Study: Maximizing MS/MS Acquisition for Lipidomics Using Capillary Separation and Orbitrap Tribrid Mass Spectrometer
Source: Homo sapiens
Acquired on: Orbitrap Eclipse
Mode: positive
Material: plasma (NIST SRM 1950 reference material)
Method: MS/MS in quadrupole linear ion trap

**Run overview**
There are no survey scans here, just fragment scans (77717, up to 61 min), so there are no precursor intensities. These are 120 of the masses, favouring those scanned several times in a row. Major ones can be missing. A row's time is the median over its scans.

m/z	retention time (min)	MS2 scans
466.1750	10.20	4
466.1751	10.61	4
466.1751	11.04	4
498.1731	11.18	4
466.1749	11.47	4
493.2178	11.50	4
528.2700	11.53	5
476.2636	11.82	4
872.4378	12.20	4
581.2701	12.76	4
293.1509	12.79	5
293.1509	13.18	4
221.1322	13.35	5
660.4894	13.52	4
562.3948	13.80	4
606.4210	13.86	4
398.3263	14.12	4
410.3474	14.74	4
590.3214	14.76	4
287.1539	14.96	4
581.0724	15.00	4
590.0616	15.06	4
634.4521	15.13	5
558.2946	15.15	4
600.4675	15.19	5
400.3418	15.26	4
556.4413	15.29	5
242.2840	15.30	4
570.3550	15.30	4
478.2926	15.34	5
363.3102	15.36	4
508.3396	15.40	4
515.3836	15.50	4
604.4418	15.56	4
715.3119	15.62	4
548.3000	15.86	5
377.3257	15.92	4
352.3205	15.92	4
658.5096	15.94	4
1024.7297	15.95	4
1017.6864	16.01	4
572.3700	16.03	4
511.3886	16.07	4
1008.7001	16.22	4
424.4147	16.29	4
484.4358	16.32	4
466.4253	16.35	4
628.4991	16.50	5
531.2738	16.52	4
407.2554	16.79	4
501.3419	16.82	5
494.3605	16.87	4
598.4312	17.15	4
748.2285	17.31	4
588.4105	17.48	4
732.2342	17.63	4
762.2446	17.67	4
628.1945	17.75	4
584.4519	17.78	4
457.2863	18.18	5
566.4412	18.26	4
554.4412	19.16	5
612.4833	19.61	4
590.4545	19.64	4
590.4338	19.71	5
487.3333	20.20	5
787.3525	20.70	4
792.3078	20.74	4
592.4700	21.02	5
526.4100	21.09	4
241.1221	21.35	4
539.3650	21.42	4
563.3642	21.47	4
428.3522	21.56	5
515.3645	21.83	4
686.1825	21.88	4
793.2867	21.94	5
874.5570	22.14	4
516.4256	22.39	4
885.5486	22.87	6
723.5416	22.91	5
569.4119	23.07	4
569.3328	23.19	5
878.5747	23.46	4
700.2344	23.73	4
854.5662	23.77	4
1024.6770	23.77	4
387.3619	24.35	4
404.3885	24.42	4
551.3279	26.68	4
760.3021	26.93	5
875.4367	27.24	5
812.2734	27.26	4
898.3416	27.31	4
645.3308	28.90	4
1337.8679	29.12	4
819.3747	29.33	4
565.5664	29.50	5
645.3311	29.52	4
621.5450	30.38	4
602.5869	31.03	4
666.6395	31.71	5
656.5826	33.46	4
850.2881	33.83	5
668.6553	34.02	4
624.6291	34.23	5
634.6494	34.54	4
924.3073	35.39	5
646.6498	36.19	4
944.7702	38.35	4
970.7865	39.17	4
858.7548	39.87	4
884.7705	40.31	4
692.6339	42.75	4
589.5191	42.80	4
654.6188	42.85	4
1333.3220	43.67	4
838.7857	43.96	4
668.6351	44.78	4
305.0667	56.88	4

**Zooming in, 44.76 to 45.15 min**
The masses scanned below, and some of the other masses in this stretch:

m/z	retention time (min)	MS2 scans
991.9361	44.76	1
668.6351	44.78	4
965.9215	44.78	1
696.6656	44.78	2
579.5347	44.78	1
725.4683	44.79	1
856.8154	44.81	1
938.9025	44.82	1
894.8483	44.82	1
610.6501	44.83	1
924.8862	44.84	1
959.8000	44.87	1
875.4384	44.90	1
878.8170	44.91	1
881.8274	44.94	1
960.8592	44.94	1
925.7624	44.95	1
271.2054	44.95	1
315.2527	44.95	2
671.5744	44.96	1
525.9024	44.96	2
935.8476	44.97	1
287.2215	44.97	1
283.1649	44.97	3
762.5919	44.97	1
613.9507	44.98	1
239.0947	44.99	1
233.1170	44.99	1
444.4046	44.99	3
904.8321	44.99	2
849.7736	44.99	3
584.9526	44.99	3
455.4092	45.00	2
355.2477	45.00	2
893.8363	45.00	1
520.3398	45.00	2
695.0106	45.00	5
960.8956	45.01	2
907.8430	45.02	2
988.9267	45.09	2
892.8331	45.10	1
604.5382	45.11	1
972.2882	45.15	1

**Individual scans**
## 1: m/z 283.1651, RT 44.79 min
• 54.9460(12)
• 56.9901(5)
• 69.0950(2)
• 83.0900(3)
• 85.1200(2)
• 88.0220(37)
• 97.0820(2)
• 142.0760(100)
Ion formula probably C14H23N2O4+. A better scan would help confirm this. Much of the strong signal is not assigned to this ion.

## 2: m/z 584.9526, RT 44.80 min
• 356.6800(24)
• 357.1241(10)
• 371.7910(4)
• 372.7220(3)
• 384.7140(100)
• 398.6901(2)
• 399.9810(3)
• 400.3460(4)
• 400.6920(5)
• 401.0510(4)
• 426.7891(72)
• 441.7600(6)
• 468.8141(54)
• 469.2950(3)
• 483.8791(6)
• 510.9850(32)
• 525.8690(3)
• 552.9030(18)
Likely inorganic or metal-containing ion.

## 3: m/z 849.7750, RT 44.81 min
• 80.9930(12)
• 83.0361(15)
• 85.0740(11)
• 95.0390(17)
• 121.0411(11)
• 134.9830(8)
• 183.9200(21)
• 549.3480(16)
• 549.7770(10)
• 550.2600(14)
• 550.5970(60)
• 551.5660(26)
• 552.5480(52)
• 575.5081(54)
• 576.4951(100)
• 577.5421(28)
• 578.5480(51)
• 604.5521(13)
Ion formula probably C53H102NO6+. The selected precursor is its M+1 isotope peak.

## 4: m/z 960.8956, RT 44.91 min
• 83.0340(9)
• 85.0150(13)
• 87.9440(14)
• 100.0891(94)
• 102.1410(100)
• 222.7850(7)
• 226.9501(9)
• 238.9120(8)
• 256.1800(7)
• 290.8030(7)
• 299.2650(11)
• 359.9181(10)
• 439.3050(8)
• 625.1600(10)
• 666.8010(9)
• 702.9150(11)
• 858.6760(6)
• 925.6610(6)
Ion formula probably C61H118NO6+. Much of the strong signal is not assigned to this ion.

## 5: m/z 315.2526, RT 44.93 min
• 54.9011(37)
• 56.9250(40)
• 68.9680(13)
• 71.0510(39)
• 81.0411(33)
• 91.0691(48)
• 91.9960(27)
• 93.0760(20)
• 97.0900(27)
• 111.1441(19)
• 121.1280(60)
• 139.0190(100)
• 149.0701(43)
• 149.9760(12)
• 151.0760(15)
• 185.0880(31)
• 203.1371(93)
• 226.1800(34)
Ion formula probably C18H35O4+. A better scan would help confirm this. Much of the strong signal is not assigned to this ion.

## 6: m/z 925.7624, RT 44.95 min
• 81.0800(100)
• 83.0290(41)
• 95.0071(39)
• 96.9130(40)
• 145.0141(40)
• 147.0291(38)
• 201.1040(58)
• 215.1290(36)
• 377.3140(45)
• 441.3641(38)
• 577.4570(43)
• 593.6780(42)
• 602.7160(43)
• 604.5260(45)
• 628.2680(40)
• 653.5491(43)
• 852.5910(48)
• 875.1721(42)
Ion formula probably C57H106KO6+. This ion alone may not settle the call.

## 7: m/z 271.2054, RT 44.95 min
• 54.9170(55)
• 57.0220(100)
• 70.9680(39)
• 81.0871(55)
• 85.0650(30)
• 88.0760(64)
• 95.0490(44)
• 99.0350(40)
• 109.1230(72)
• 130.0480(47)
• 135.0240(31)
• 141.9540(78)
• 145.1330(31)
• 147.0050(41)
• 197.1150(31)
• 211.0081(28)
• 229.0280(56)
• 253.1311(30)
No confident match or formula.

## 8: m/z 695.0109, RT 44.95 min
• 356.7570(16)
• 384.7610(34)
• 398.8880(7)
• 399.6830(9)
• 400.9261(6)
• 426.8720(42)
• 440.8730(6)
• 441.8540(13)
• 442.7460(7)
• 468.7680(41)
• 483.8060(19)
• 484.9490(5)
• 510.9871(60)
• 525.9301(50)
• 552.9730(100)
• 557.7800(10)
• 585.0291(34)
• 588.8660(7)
Likely inorganic or metal-containing ion.

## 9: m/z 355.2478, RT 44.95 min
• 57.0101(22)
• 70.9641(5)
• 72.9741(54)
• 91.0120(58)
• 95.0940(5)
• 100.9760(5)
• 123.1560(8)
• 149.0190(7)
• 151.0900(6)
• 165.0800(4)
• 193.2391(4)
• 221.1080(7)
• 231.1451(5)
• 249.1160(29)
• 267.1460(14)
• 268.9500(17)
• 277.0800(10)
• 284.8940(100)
Likely siloxane background ion. A better scan would help confirm this.

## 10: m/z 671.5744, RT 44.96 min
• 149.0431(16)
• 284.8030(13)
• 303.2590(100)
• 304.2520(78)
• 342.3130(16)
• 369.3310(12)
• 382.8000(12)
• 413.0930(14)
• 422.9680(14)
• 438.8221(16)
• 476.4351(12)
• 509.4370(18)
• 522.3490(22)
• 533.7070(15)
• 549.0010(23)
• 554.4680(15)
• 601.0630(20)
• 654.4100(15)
Ion formula probably C45H76NaO2+. This ion alone may not settle the call. Much of the strong signal is not assigned to this ion.

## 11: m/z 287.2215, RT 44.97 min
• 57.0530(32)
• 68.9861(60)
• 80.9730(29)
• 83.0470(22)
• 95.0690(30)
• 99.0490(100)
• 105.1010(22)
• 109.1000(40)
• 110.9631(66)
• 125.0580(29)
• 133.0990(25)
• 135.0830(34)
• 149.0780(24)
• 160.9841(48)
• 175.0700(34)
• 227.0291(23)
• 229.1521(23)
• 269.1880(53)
Ion formula probably C16H31O4+. Much of the strong signal is not assigned to this ion.

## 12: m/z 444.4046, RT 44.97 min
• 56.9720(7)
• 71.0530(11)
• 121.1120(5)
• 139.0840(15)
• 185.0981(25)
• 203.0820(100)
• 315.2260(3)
Composition C26H54NO4+; not identified further. A better scan would help confirm this. Much of the strong signal is not assigned to this ion.

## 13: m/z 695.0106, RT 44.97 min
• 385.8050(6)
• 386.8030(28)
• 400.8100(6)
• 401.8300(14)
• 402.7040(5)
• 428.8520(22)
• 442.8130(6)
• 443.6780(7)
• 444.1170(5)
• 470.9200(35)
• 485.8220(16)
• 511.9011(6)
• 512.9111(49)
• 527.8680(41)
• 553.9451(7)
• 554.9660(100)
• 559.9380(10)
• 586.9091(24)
Likely inorganic or metal-containing ion.

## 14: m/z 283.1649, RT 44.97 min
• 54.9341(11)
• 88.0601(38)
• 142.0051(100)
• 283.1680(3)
Ion formula probably C14H23N2O4+. A better scan would help confirm this.
Chance of each structure for C7H11NO2 [2M+H]+: 1-morpholin-4-ylprop-2-en-1-one, C=CC(=O)N1CCOCC1: 0.24; not listed: 0.76

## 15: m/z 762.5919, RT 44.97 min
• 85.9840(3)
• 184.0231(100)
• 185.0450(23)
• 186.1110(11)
Tentatively the lipid PC 34:1 (C42H82NO8P, [M+H]+). The selected precursor is its M+2 isotope peak.

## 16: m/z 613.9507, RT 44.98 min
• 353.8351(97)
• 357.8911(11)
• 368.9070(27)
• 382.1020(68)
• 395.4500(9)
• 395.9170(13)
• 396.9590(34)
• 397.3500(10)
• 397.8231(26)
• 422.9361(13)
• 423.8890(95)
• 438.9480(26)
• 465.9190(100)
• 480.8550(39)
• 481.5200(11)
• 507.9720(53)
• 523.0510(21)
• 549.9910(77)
Likely inorganic or metal-containing ion.

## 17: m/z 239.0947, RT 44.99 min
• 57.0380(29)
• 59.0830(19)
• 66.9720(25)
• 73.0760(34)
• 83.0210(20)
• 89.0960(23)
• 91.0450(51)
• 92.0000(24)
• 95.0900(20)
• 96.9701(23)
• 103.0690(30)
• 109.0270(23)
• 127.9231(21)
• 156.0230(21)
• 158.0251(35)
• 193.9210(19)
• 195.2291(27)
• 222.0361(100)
No confident match or formula.

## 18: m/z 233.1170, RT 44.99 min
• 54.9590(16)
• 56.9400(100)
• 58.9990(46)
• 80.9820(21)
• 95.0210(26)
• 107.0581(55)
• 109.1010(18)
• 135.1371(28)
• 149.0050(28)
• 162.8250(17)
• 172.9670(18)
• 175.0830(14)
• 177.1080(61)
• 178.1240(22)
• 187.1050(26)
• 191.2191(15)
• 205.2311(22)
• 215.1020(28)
No confident match or formula.

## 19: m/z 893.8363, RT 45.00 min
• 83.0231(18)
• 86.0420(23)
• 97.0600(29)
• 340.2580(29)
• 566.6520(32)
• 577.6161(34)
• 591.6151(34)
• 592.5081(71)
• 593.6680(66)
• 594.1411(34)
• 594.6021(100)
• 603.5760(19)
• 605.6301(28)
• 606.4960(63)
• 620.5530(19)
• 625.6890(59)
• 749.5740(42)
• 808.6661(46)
Ion formula probably C56H110NO6+. The selected precursor is its M+1 isotope peak.

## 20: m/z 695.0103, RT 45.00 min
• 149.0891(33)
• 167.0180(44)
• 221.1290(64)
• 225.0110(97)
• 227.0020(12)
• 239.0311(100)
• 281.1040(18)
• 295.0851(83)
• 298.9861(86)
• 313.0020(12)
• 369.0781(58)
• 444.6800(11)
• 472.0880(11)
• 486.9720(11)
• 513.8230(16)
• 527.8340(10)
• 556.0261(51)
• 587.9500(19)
Likely inorganic or metal-containing ion. A better scan would help confirm this.

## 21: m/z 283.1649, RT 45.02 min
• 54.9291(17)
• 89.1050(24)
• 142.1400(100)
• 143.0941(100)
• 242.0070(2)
Ion formula probably C14H23N2O4+. A better scan would help confirm this. Much of the strong signal is not assigned to this ion.

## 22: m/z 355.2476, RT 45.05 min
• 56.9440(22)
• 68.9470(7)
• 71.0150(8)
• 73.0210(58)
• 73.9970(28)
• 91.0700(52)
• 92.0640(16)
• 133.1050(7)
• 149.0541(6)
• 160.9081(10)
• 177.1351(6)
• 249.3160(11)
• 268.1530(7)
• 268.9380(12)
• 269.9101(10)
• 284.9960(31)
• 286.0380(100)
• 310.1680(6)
Ion formula probably C20H35O5+. This ion alone may not settle the call. Much of the strong signal is not assigned to this ion.

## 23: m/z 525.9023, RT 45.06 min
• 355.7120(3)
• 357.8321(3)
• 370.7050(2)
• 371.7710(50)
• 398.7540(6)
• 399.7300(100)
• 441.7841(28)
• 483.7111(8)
Likely inorganic or metal-containing ion.

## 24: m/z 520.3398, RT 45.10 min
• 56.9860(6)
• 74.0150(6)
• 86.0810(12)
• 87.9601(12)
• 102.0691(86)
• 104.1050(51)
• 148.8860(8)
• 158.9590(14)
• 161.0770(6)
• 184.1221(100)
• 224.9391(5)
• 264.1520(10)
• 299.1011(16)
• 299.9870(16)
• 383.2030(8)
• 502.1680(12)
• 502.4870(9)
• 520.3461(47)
Ion formula probably C26H51NO7P+. Much of the strong signal is not assigned to this ion.

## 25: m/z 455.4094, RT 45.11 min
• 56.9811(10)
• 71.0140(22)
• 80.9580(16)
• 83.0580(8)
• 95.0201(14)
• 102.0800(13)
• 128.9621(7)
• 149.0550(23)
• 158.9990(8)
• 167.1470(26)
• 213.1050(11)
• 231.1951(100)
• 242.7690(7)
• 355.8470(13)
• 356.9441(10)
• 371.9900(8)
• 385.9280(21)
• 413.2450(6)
Ion formula probably C28H55O4+.

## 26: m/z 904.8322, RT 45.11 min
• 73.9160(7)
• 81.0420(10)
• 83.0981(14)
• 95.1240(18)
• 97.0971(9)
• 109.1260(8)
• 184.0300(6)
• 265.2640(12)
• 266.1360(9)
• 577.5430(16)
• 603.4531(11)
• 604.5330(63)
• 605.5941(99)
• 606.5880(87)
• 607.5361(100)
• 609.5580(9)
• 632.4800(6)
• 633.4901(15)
Ion formula probably C57H110NO6+.

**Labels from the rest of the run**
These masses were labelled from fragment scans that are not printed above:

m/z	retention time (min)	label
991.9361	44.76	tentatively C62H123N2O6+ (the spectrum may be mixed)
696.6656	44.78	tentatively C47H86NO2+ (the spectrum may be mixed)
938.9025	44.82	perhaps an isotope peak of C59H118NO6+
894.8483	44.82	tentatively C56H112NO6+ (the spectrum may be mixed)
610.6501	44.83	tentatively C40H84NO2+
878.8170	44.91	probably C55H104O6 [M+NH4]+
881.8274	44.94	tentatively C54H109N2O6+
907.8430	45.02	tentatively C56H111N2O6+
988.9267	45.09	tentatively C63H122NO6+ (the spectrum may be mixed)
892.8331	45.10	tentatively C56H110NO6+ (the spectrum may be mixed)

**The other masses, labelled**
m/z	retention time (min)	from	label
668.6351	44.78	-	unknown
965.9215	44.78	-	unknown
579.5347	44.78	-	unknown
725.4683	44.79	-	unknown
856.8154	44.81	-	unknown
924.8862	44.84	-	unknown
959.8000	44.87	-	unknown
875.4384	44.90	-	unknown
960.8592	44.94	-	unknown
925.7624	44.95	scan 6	tentatively C57H106KO6+
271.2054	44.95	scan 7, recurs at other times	unknown (perhaps background, or a peak's tail)
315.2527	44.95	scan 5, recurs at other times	tentatively C18H35O4+ (the spectrum may be mixed) (perhaps background, or a peak's tail)
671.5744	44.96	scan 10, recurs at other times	tentatively C45H76NaO2+ (the spectrum may be mixed) (perhaps background, or a peak's tail)
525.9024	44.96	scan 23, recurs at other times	probably an inorganic or metal-containing ion (perhaps background, or a peak's tail)
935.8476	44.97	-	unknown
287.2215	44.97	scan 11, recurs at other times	tentatively C16H31O4+ (the spectrum may be mixed) (perhaps background, or a peak's tail)
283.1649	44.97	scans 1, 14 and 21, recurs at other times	tentatively C14H23N2O4+ (the spectrum may be mixed) (perhaps background, or a peak's tail)
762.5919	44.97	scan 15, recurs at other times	perhaps an isotope peak of C42H83NO8P+ (perhaps background, or a peak's tail)
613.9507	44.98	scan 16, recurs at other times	probably an inorganic or metal-containing ion (perhaps background, or a peak's tail)
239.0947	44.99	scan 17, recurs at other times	unknown (perhaps background, or a peak's tail)
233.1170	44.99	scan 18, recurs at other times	unknown (perhaps background, or a peak's tail)
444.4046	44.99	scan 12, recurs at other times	probably C26H54NO4+ (the spectrum may be mixed) (perhaps background, or a peak's tail)
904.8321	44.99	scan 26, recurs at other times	tentatively C57H110NO6+ (perhaps background, or a peak's tail)
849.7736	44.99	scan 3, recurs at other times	perhaps an isotope peak of C53H102NO6+ (perhaps background, or a peak's tail)
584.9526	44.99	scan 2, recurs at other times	probably an inorganic or metal-containing ion (perhaps background, or a peak's tail)
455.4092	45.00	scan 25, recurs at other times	tentatively C28H55O4+ (perhaps background, or a peak's tail)
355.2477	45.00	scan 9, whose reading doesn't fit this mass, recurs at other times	unknown (perhaps background, or a peak's tail)
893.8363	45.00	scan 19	perhaps an isotope peak of C56H110NO6+
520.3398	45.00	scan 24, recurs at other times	tentatively C26H51NO7P+ (the spectrum may be mixed) (perhaps background, or a peak's tail)
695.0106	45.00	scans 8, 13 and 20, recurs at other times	probably an inorganic or metal-containing ion (perhaps background, or a peak's tail)
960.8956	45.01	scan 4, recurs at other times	tentatively C61H118NO6+ (the spectrum may be mixed) (perhaps background, or a peak's tail)
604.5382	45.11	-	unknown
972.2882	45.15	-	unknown